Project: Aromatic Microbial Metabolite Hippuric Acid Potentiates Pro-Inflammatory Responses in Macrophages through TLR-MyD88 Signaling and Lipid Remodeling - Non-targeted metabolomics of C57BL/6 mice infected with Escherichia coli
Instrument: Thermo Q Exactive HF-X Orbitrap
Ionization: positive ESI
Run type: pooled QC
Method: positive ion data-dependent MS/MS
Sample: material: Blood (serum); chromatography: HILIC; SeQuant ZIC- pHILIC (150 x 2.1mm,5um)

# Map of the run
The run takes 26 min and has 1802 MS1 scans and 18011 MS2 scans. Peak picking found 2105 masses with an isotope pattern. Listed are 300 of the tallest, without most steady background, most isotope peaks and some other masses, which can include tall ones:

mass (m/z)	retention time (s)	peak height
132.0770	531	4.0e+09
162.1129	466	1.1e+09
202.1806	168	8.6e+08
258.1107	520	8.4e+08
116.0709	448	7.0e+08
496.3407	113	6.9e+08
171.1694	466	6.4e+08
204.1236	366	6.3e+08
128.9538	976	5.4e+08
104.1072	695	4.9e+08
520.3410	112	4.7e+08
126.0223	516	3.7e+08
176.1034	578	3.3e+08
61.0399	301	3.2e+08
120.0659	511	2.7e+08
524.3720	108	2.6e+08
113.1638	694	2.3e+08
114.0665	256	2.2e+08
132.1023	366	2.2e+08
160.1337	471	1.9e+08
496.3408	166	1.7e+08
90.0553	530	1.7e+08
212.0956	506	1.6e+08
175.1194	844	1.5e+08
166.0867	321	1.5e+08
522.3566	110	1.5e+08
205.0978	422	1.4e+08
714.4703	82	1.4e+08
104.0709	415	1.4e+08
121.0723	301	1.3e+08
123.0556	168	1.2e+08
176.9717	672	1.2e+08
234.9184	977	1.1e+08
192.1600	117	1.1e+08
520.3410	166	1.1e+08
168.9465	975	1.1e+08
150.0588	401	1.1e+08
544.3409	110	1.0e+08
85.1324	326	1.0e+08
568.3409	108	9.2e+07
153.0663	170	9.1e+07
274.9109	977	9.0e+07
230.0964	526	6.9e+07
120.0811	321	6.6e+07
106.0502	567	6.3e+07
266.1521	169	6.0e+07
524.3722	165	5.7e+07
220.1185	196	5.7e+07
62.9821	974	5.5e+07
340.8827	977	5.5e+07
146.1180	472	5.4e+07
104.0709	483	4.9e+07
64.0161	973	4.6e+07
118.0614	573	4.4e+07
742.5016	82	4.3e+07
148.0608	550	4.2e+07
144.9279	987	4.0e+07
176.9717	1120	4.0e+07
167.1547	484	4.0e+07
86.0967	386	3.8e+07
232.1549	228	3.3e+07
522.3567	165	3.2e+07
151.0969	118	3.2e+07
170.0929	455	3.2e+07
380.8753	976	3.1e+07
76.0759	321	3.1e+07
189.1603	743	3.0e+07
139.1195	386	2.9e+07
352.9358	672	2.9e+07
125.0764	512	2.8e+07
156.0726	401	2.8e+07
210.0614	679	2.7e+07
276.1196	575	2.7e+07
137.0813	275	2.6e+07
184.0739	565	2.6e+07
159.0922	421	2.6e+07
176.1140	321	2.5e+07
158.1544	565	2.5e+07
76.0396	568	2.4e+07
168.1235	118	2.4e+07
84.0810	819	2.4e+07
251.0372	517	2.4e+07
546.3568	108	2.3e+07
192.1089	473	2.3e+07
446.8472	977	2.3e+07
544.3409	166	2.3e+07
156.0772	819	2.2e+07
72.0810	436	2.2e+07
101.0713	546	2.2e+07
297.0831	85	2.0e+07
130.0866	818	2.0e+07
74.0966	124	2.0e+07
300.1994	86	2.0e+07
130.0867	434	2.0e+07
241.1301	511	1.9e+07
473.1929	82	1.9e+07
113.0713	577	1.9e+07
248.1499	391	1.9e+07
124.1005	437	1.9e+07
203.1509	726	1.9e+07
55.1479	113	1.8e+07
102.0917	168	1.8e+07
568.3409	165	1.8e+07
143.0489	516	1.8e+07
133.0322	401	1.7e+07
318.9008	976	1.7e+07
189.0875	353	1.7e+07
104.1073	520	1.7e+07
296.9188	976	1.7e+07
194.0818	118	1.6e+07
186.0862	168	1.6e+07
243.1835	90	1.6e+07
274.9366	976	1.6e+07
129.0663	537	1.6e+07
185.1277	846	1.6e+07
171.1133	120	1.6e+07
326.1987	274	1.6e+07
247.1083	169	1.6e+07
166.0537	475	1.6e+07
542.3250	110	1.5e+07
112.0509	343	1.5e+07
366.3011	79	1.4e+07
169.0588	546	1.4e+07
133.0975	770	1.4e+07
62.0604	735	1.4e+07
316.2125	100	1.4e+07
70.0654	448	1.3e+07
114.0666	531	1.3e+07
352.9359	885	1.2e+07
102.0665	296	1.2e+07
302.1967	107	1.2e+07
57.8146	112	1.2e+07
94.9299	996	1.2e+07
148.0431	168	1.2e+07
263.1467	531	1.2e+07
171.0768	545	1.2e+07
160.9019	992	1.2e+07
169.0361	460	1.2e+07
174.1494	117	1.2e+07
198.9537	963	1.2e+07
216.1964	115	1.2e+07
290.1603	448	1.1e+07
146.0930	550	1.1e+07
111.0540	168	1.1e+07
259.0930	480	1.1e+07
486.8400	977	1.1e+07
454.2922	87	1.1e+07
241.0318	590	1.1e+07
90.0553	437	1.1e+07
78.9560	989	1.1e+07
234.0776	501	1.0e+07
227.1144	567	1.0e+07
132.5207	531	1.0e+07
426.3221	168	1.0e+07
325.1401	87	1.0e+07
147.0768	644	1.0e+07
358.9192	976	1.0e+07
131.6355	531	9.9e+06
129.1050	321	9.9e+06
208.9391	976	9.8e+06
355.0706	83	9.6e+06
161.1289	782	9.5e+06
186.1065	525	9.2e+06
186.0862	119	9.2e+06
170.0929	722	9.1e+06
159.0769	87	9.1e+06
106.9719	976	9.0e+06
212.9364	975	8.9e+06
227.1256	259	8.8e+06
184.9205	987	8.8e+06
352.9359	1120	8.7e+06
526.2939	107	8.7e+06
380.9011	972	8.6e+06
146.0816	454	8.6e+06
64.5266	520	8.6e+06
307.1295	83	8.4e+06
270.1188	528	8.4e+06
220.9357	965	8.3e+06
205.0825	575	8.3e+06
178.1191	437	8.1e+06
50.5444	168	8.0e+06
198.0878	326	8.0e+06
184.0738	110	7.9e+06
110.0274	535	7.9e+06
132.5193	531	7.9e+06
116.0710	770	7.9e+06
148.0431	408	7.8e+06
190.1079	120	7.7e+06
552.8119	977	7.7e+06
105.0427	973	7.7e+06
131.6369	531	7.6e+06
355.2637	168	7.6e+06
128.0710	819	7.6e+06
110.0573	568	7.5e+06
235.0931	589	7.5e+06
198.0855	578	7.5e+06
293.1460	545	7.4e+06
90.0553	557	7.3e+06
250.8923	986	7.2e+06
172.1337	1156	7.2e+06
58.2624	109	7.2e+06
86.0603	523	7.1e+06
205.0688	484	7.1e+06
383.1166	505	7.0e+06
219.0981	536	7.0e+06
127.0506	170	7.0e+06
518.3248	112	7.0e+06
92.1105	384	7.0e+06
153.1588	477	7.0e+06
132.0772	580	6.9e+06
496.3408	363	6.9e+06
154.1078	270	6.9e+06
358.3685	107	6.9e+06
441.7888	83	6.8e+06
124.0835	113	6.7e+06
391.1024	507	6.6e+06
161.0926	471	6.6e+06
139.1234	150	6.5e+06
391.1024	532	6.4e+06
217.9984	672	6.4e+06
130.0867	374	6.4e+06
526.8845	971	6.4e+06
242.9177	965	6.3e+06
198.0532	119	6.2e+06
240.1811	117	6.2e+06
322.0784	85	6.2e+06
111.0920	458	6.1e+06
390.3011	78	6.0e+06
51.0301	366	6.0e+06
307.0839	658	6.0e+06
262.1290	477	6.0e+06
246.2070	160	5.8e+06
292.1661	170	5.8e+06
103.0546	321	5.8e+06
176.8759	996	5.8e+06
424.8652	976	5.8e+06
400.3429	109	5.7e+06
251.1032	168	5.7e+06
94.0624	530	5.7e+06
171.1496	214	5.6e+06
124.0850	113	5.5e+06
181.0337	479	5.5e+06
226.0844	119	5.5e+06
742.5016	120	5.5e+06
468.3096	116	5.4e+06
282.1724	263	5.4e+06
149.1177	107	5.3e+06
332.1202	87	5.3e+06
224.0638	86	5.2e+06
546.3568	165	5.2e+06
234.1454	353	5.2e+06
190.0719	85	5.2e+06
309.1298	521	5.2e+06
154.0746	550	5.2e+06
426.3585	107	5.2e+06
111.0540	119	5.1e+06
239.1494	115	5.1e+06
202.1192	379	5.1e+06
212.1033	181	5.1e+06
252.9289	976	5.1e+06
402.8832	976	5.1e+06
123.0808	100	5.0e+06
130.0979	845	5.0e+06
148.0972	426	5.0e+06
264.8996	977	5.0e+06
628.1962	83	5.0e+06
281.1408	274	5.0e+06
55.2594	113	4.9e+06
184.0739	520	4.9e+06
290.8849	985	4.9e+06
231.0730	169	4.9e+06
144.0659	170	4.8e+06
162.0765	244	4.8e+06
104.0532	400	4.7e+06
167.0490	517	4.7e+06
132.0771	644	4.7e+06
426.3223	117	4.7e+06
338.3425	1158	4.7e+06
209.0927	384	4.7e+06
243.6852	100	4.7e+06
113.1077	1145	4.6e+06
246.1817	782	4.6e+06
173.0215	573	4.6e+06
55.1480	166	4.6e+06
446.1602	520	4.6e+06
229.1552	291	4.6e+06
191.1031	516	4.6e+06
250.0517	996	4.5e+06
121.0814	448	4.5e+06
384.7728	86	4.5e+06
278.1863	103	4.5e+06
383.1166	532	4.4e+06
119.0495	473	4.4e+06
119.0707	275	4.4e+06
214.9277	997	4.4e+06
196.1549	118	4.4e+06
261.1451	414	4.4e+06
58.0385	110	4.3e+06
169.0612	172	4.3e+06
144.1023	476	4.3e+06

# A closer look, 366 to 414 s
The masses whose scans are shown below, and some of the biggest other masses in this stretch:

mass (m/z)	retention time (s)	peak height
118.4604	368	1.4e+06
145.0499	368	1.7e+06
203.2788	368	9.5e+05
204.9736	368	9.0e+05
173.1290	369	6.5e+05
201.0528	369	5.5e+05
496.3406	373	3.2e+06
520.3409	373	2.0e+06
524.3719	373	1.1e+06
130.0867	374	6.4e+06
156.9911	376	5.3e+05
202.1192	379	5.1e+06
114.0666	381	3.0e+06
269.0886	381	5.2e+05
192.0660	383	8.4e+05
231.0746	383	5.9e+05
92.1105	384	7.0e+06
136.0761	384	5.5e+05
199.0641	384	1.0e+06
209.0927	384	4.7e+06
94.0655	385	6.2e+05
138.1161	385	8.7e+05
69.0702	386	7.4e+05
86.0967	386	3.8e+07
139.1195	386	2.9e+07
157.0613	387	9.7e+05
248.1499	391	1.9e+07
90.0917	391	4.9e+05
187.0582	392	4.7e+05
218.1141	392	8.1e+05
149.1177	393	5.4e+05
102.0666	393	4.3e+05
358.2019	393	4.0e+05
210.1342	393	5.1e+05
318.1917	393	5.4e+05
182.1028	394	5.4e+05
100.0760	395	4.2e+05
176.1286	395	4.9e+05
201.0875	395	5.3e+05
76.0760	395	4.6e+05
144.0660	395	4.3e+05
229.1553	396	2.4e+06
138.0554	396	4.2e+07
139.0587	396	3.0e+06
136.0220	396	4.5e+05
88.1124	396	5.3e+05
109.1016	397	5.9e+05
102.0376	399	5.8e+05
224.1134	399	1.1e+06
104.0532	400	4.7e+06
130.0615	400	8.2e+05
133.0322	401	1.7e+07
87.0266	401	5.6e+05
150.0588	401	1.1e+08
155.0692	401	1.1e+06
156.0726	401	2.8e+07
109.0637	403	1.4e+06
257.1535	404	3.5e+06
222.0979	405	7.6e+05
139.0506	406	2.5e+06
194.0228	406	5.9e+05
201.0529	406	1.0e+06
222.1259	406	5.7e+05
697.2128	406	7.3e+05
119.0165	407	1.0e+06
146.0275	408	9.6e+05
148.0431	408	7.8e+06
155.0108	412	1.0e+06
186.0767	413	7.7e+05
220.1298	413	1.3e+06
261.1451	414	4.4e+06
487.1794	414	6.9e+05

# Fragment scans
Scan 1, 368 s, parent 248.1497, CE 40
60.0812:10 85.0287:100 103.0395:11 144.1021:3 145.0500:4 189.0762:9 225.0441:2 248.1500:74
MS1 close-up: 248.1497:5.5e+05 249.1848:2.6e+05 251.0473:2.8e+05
C11H21NO5, seen as [M+H]+: CAR 4:0;O. (acylcarnitine).
Assigned peaks:
60.0812 = C3H10N+
85.0287 = C4H5O2+
103.0395 = C4H7O3+
144.1021 = C7H14NO2+
189.0762 = C8H13O5+ loss of C3H9N
248.1500 = C11H22NO5+ (precursor)

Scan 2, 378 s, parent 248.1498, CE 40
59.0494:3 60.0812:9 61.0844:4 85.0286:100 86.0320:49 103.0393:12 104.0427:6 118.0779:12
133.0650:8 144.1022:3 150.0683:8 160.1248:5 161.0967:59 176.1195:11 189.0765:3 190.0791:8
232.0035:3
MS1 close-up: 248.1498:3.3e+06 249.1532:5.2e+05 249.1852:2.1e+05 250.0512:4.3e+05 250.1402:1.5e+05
CAR 4:0;O, C11H21NO5, [M+H]+; acylcarnitine by its class-specific fragments.
Assigned peaks:
60.0812 = C3H10N+
85.0286 = C4H5O2+
103.0393 = C4H7O3+
118.0779 = C9H10+•
133.0650 = C9H9O+

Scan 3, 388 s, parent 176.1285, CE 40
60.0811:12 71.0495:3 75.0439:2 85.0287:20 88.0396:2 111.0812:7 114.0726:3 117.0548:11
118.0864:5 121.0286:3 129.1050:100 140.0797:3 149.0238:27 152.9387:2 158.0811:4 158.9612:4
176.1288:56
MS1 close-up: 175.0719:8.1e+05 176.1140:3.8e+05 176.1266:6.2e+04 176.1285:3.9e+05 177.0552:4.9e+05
Ion formula probably C8H18NO3+. Some main peaks are unassigned, so the spectrum may be mixed. The spectrum may be mixed.

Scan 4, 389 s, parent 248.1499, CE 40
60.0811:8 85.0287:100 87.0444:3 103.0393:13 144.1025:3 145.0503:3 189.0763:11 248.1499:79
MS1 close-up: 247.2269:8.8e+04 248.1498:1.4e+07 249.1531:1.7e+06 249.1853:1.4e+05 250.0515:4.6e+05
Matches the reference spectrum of CAR 4:0;O: C11H21NO5, ion [M+H]+. (acylcarnitine).
Assigned peaks:
60.0811 = C3H10N+
85.0287 = C4H5O2+
103.0393 = C4H7O3+
144.1025 = C7H14NO2+
189.0763 = C8H13O5+ loss of C3H9N
248.1499 = C11H22NO5+ (precursor)

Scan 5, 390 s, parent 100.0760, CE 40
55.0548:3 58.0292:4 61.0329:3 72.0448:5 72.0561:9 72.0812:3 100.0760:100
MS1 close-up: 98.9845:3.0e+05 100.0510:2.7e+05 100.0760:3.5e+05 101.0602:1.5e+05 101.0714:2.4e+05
Ion C5H10NO+, likely [M+H]+ of C5H9NO; structure open. (p = 0.74) The spectrum may be mixed.
Candidates for C5H9NO [M+H]+, with the chance of each:
0.44 1-Formylpyrrolidine, O=CN1CCCC1
0.16 alpha-Valerolactam, CCCC1NC1=O
0.10 3-propan-2-ylaziridin-2-one, CC(C)C1NC1=O
0.04 N-(2-methylcyclopropyl)formamide, CC1CC1NC=O
0.26 none of these
Assigned peaks:
55.0548 = C4H7+ loss of CH3NO
58.0292 = C2H4NO+ loss of C3H6
72.0448 = C3H6NO+ loss of C2H4
72.0812 = C4H10N+ loss of CO
100.0760 = C5H10NO+ (precursor)

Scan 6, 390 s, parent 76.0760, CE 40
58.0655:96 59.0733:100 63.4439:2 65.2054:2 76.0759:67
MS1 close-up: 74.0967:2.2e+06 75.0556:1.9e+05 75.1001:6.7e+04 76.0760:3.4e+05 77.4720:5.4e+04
Trimethylamine N-oxide, C[N+](C)(C)[O-]; C3H9NO, [M+H]+. No standard was run. (p = 0.90). Class: Organonitrogen compounds.
Candidates for C3H9NO [M+H]+, with the chance of each:
0.90 Trimethylamine N-oxide, C[N+](C)(C)[O-]
0.10 none of these
Assigned peaks:
58.0655 = C3H8N+ loss of H2O
76.0759 = C3H10NO+ (precursor)

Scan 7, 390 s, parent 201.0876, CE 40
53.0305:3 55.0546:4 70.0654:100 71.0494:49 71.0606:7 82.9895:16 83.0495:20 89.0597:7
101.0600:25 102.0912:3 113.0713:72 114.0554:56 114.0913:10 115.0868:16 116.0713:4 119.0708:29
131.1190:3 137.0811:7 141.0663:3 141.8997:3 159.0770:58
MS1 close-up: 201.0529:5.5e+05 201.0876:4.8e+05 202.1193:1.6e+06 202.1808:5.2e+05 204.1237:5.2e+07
Composition C8H13N2O4+; not identified further. (p = 0.99).
Assigned peaks:
55.0546 = C4H7+
70.0654 = C4H8N+
71.0494 = C4H7O+
71.0606 = C3H7N2+
83.0495 = C5H7O+
89.0597 = C4H9O2+
101.0600 = C5H9O2+
113.0713 = C5H9N2O+ loss of C3H4O3
114.0554 = C5H8NO2+ loss of C3H5NO2
114.0913 = C6H12NO+ loss of C2HNO3
115.0868 = C5H11N2O+ loss of C3H2O3
119.0708 = C5H11O3+ loss of C3H2N2O
159.0770 = C6H11N2O3+ loss of C2H2O

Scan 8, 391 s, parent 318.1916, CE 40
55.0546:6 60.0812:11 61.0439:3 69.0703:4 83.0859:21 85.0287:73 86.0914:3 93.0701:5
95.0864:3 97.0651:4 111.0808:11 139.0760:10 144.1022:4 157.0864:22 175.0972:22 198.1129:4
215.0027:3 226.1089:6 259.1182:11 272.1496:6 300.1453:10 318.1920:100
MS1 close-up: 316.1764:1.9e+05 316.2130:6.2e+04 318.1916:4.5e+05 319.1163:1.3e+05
Level 3: CAR 8:1;O2 | C15H27NO6 | [M+H]+.
Assigned peaks:
55.0546 = C4H7+
60.0812 = C3H10N+
69.0703 = C5H9+
83.0859 = C6H11+
85.0287 = C4H5O2+
93.0701 = C7H9+
97.0651 = C6H9O+
111.0808 = C7H11O+
139.0760 = C8H11O2+
144.1022 = C7H14NO2+
157.0864 = C8H13O3+
175.0972 = C8H15O4+
198.1129 = C10H16NO3+
259.1182 = C12H19O6+ loss of C3H9N
272.1496 = C13H22NO5+ loss of C2H6O
318.1920 = C15H28NO6+ (precursor)

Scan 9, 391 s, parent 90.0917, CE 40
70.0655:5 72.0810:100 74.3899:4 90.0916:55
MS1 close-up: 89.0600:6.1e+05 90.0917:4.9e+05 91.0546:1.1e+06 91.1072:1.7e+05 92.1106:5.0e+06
Composition C4H12NO+; not identified further. May be an in-source fragment. (p = 1.00).
Assigned peaks:
72.0810 = C4H10N+ loss of H2O
90.0916 = C4H12NO+ (precursor)

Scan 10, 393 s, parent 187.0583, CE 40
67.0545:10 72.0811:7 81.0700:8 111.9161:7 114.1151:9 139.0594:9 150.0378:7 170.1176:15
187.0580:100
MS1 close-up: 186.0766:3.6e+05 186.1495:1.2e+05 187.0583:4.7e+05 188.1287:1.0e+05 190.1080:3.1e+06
Composition C6H12NaO5+; not identified further. Another ion of the same compound would help confirm this.

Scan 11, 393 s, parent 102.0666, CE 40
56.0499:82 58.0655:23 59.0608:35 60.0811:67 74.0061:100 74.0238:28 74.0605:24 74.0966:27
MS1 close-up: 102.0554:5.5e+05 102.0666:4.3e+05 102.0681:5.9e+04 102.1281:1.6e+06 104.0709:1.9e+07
Ion formula probably C3H8N3O+. A better scan would help confirm this. The spectrum may be mixed.

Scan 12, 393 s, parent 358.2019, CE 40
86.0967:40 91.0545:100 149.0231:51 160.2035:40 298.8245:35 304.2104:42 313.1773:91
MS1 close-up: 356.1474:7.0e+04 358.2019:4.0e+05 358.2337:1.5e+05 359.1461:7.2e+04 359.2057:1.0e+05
Ion formula probably C21H28NO4+.

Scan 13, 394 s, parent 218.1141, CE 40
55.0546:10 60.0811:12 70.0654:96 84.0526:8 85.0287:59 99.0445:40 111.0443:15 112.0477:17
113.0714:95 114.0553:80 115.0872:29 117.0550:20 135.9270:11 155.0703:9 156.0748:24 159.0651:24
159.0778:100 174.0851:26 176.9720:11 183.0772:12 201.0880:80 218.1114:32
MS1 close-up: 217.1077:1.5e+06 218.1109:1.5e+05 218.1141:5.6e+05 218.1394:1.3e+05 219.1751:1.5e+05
[M+H]+ of C8H15N3O4; best candidate, uncertain: Acetylcitrulline, CC(=O)NC(CCCNC(N)=O)C(=O)O. (p = 0.63). Class: Carboxylic acids and derivatives.
Candidates for C8H15N3O4 [M+H]+, with the chance of each:
0.63 Acetylcitrulline, CC(=O)NC(CCCNC(N)=O)C(=O)O
0.37 none of these
Assigned peaks:
55.0546 = C4H7+
60.0811 = C3H10N+
70.0654 = C4H8N+
85.0287 = C4H5O2+
99.0445 = C5H7O2+
111.0443 = C6H7O2+
113.0714 = C5H9N2O+
114.0553 = C5H8NO2+
115.0872 = C5H11N2O+
117.0550 = C5H9O3+
159.0651 = C7H11O4+ loss of CH5N3
159.0778 = C6H11N2O3+ loss of C2H5NO
183.0772 = C8H11N2O3+ loss of H2O + NH3
201.0880 = C8H13N2O4+ loss of NH3

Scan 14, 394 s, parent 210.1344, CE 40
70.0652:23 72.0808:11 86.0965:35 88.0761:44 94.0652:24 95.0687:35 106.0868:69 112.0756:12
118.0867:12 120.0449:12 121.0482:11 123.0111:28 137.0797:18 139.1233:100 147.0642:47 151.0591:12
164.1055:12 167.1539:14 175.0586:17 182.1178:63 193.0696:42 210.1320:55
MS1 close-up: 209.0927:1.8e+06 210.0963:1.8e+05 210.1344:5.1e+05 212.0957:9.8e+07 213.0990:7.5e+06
Ion formula probably C8H20NO5+. The call may need more than this one scan. The spectrum may be mixed.

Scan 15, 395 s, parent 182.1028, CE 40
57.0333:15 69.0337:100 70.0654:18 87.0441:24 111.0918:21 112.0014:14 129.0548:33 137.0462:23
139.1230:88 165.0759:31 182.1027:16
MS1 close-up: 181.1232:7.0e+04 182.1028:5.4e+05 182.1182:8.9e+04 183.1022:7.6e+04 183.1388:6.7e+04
Composition C6H16NO5+; not identified further. (p = 1.00).
Candidates for C6H12O5 [M+NH4]+, with the chance of each:
0.22 1,5-anhydro-glucitol, OCC1OCC(O)C(O)C1O
0.04 2-[(1R)-1,2-dihydroxyethyl]oxolane-3,4-diol, OCC(O)C1OCC(O)C1O
0.04 Arabino-2-deoxyhexose, OCC1OC(O)CC(O)C1O
0.70 none of these
Assigned peaks:
57.0333 = C3H5O+
69.0337 = C4H5O+
87.0441 = C4H7O2+
129.0548 = C6H9O3+ loss of 2 H2O + NH3
165.0759 = C6H13O5+ loss of NH3
182.1027 = C6H16NO5+ (precursor)

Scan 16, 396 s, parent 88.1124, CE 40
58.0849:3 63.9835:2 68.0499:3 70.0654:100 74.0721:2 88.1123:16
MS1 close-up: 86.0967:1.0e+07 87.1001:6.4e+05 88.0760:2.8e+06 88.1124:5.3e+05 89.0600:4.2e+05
Ion formula probably C5H14N+. The spectrum may be mixed.

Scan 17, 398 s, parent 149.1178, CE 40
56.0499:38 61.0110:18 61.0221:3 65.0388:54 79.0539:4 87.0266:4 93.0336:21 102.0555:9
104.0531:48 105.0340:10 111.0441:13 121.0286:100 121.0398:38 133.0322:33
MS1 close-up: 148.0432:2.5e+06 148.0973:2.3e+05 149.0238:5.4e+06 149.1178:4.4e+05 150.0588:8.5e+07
No annotation. The spectrum may be mixed.

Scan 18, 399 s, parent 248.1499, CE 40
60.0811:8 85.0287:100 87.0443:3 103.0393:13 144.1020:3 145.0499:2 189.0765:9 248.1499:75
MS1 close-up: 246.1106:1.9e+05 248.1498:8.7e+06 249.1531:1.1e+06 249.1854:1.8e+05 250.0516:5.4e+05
[M+H]+ of CAR 4:0;O, C11H21NO5; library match, given at the level the spectrum supports.
Assigned peaks:
60.0811 = C3H10N+
85.0287 = C4H5O2+
103.0393 = C4H7O3+
144.1020 = C7H14NO2+
189.0765 = C8H13O5+ loss of C3H9N
248.1499 = C11H22NO5+ (precursor)

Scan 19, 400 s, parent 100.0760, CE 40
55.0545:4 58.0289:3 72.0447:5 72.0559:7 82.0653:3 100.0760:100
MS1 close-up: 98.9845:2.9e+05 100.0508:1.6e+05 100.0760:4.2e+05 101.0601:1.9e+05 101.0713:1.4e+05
Composition C5H10NO+; not identified further. (p = 0.99).
Assigned peaks:
55.0545 = C4H7+ loss of CH3NO
58.0289 = C2H4NO+ loss of C3H6
72.0447 = C3H6NO+ loss of C2H4
82.0653 = C5H8N+ loss of H2O
100.0760 = C5H10NO+ (precursor)

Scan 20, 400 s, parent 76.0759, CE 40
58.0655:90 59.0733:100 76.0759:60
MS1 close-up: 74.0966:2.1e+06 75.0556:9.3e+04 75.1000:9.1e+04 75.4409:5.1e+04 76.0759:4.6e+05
Trimethylamine N-oxide, C[N+](C)(C)[O-]; C3H9NO, [M+H]+. No standard was run. (p = 0.90). Class: Organonitrogen compounds.
Candidates for C3H9NO [M+H]+, with the chance of each:
0.90 Trimethylamine N-oxide, C[N+](C)(C)[O-]
0.10 none of these
Assigned peaks:
58.0655 = C3H8N+ loss of H2O
76.0759 = C3H10NO+ (precursor)

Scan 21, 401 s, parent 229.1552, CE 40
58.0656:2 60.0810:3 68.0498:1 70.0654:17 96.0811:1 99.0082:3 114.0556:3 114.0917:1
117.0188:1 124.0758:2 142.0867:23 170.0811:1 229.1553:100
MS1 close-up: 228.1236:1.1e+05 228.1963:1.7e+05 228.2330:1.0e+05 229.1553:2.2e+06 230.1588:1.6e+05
[M]+ of C11H21N2O3; best candidate, uncertain: Tmap, CC(C(=O)N1CCCC1C(=O)[O-])[N+](C)(C)C. (p = 0.70). Class: Carboxylic acids and derivatives.
Candidates for C11H20N2O3 [M]+, with the chance of each:
0.70 Tmap, CC(C(=O)N1CCCC1C(=O)[O-])[N+](C)(C)C
0.30 none of these
Assigned peaks:
58.0656 = C3H8N+
60.0810 = C3H10N+
70.0654 = C4H8N+
96.0811 = C6H10N+
99.0082 = C4H3O3+
114.0556 = C5H8NO2+
114.0917 = C6H12NO+
124.0758 = C7H10NO+
142.0867 = C7H12NO2+ loss of C4H9NO
170.0811 = C8H12NO3+ loss of C3H9N
229.1553 = C11H21N2O3+ (precursor)

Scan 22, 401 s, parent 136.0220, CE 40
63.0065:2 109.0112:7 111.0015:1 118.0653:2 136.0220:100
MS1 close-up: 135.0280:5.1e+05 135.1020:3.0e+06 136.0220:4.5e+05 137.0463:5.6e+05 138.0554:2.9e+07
Composition C7H6NS+; not identified further. (p = 0.92).
Assigned peaks:
109.0112 = C6H5S+ loss of HCN
136.0220 = C7H6NS+ (precursor)

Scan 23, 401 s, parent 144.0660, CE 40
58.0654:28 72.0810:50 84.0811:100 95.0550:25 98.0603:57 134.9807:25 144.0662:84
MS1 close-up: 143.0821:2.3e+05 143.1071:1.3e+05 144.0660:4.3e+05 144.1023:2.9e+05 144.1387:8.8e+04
Composition C6H10NO3+; not identified further. May be an in-source fragment. (p = 1.00).
Assigned peaks:
58.0654 = C3H8N+ loss of C3H2O3
72.0810 = C4H10N+ loss of C2O3
98.0603 = C5H8NO+ loss of CH2O2
144.0662 = C6H10NO3+ (precursor)

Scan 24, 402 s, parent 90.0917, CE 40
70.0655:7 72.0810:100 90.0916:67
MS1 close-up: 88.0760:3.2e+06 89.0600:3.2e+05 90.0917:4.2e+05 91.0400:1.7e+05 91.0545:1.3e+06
Composition C4H12NO+; not identified further. (p = 1.00). Class: Organonitrogen compounds. May be an in-source fragment.
Assigned peaks:
72.0810 = C4H10N+ loss of H2O
90.0916 = C4H12NO+ (precursor)

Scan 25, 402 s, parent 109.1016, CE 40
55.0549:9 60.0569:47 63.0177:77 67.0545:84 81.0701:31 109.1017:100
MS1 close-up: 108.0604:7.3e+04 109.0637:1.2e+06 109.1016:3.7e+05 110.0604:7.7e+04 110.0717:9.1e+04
Composition C8H13+; not identified further. (p = 0.95).
Assigned peaks:
55.0549 = C4H7+ loss of C4H6
67.0545 = C5H7+ loss of C3H6
81.0701 = C6H9+ loss of C2H4
109.1017 = C8H13+ (precursor)

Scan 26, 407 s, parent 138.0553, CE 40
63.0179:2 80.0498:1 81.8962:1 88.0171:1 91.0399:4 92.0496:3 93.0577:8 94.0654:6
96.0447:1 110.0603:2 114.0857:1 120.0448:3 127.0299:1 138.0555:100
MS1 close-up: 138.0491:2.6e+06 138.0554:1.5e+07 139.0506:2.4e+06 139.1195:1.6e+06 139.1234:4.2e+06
Composition C7H8NO2+; not identified further. (p = 1.00). Class: Pyridines and derivatives. May be an in-source fragment.
Assigned peaks:
80.0498 = C5H6N+ loss of C2H2O2
92.0496 = C6H6N+ loss of CH2O2
93.0577 = C6H7N+•
94.0654 = C6H8N+ loss of CO2
96.0447 = C5H6NO+ loss of C2H2O
110.0603 = C6H8NO+ loss of CO
120.0448 = C7H6NO+ loss of H2O
138.0555 = C7H8NO2+ (precursor)

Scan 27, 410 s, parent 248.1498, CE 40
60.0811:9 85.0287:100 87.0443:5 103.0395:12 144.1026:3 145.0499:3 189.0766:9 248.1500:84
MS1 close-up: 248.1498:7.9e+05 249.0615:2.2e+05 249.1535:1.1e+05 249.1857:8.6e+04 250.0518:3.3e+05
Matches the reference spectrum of CAR 4:0;O: C11H21NO5, ion [M+H]+.
Assigned peaks:
60.0811 = C3H10N+
85.0287 = C4H5O2+
103.0395 = C4H7O3+
144.1026 = C7H14NO2+
189.0766 = C8H13O5+ loss of C3H9N
248.1500 = C11H22NO5+ (precursor)

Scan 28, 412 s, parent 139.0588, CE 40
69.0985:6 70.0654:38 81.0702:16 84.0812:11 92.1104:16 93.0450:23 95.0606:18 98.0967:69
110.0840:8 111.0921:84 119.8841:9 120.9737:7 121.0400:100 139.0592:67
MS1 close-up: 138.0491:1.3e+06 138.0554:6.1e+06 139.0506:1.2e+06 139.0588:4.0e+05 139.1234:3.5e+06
Ion formula probably C7H8NO2+. What was isolated is the M+1 isotope of that ion. The spectrum may be mixed.

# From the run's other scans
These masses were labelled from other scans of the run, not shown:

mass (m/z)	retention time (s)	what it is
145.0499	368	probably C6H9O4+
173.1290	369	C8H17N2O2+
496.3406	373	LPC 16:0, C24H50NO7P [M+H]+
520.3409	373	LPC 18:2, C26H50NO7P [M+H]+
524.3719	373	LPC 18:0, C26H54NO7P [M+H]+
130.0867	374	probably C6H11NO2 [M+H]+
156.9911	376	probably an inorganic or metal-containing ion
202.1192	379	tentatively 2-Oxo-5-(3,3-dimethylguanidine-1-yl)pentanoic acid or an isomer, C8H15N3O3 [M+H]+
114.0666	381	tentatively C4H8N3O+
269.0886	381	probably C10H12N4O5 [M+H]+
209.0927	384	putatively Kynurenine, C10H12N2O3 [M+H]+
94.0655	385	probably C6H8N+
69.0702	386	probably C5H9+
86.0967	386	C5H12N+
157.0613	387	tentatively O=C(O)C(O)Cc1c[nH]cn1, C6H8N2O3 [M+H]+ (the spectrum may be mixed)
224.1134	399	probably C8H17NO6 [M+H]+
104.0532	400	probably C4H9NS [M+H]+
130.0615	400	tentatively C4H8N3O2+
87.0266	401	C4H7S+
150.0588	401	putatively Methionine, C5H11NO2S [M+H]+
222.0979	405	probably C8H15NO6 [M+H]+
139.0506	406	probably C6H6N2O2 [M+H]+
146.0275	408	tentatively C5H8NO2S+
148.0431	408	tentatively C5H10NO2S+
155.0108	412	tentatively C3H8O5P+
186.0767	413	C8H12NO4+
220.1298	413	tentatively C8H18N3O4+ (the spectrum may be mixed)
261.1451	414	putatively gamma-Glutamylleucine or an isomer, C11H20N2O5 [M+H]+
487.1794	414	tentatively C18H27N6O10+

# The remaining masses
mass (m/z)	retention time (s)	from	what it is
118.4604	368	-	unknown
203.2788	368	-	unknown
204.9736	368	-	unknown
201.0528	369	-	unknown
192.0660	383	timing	probably [M+H-NH3]+ of the molecule that gives 209.0927 (putatively Kynurenine)
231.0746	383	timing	probably [M+Na]+ of the molecule that gives 209.0927 (putatively Kynurenine)
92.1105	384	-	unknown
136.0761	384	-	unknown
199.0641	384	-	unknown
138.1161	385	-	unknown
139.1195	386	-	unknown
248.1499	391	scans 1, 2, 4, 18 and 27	putatively CAR 4:0;O, C11H21NO5 [M+H]+
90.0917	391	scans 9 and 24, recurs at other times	C4H12NO+ (perhaps background, or a peak's tail)
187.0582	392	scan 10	probably C6H12NaO5+
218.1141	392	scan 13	tentatively Acetylcitrulline, C8H15N3O4 [M+H]+
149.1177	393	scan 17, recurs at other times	unknown (perhaps background, or a peak's tail)
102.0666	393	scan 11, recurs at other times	tentatively C3H8N3O+ (the spectrum may be mixed) (perhaps background, or a peak's tail)
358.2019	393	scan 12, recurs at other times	tentatively C21H28NO4+ (perhaps background, or a peak's tail)
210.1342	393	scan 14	tentatively C8H20NO5+ (the spectrum may be mixed)
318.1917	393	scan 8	CAR 8:1;O2, C15H27NO6 [M+H]+
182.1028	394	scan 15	C6H16NO5+
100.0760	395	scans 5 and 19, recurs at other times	probably C5H9NO [M+H]+ (the spectrum may be mixed) (perhaps background, or a peak's tail)
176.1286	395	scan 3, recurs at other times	tentatively C8H18NO3+ (the spectrum may be mixed) (perhaps background, or a peak's tail)
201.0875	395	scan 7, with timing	probably [M+H-NH3]+ of the molecule that gives 218.1141 (tentatively Acetylcitrulline)
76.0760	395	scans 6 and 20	Trimethylamine N-oxide, C3H9NO [M+H]+
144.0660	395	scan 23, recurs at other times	C6H10NO3+ (perhaps background, or a peak's tail)
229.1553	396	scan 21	tentatively Tmap, C11H21N2O3 [M]+
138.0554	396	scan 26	C7H8NO2+
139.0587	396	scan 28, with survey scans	probably an isotope peak of 138.0554
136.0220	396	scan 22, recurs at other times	C7H6NS+ (perhaps background, or a peak's tail)
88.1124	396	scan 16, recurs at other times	tentatively C5H14N+ (the spectrum may be mixed) (perhaps background, or a peak's tail)
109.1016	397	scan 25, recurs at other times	C8H13+ (perhaps background, or a peak's tail)
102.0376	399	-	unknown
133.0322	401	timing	probably [M+H-NH3]+ of the molecule that gives 150.0588 (putatively Methionine)
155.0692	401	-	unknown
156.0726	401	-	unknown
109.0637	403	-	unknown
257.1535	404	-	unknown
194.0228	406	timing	probably [M+2Na-H]+ of the molecule that gives 150.0588 (putatively Methionine)
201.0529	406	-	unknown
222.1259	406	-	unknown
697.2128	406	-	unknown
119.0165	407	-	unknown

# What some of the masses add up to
- At 384 s, 3 masses probably come from one molecule, putatively Kynurenine (C10H12N2O3): 209.0927 [M+H]+, 231.0746 [M+Na]+ and 192.0660 [M+H-NH3]+.
- At 392 s, 2 masses probably come from one molecule, tentatively Acetylcitrulline (C8H15N3O4): 218.1141 [M+H]+ and 201.0875 [M+H-NH3]+.
- At 401 s, 3 masses probably come from one molecule, putatively Methionine (C5H11NO2S): 150.0588 [M+H]+, 194.0228 [M+2Na-H]+ and 133.0322 [M+H-NH3]+.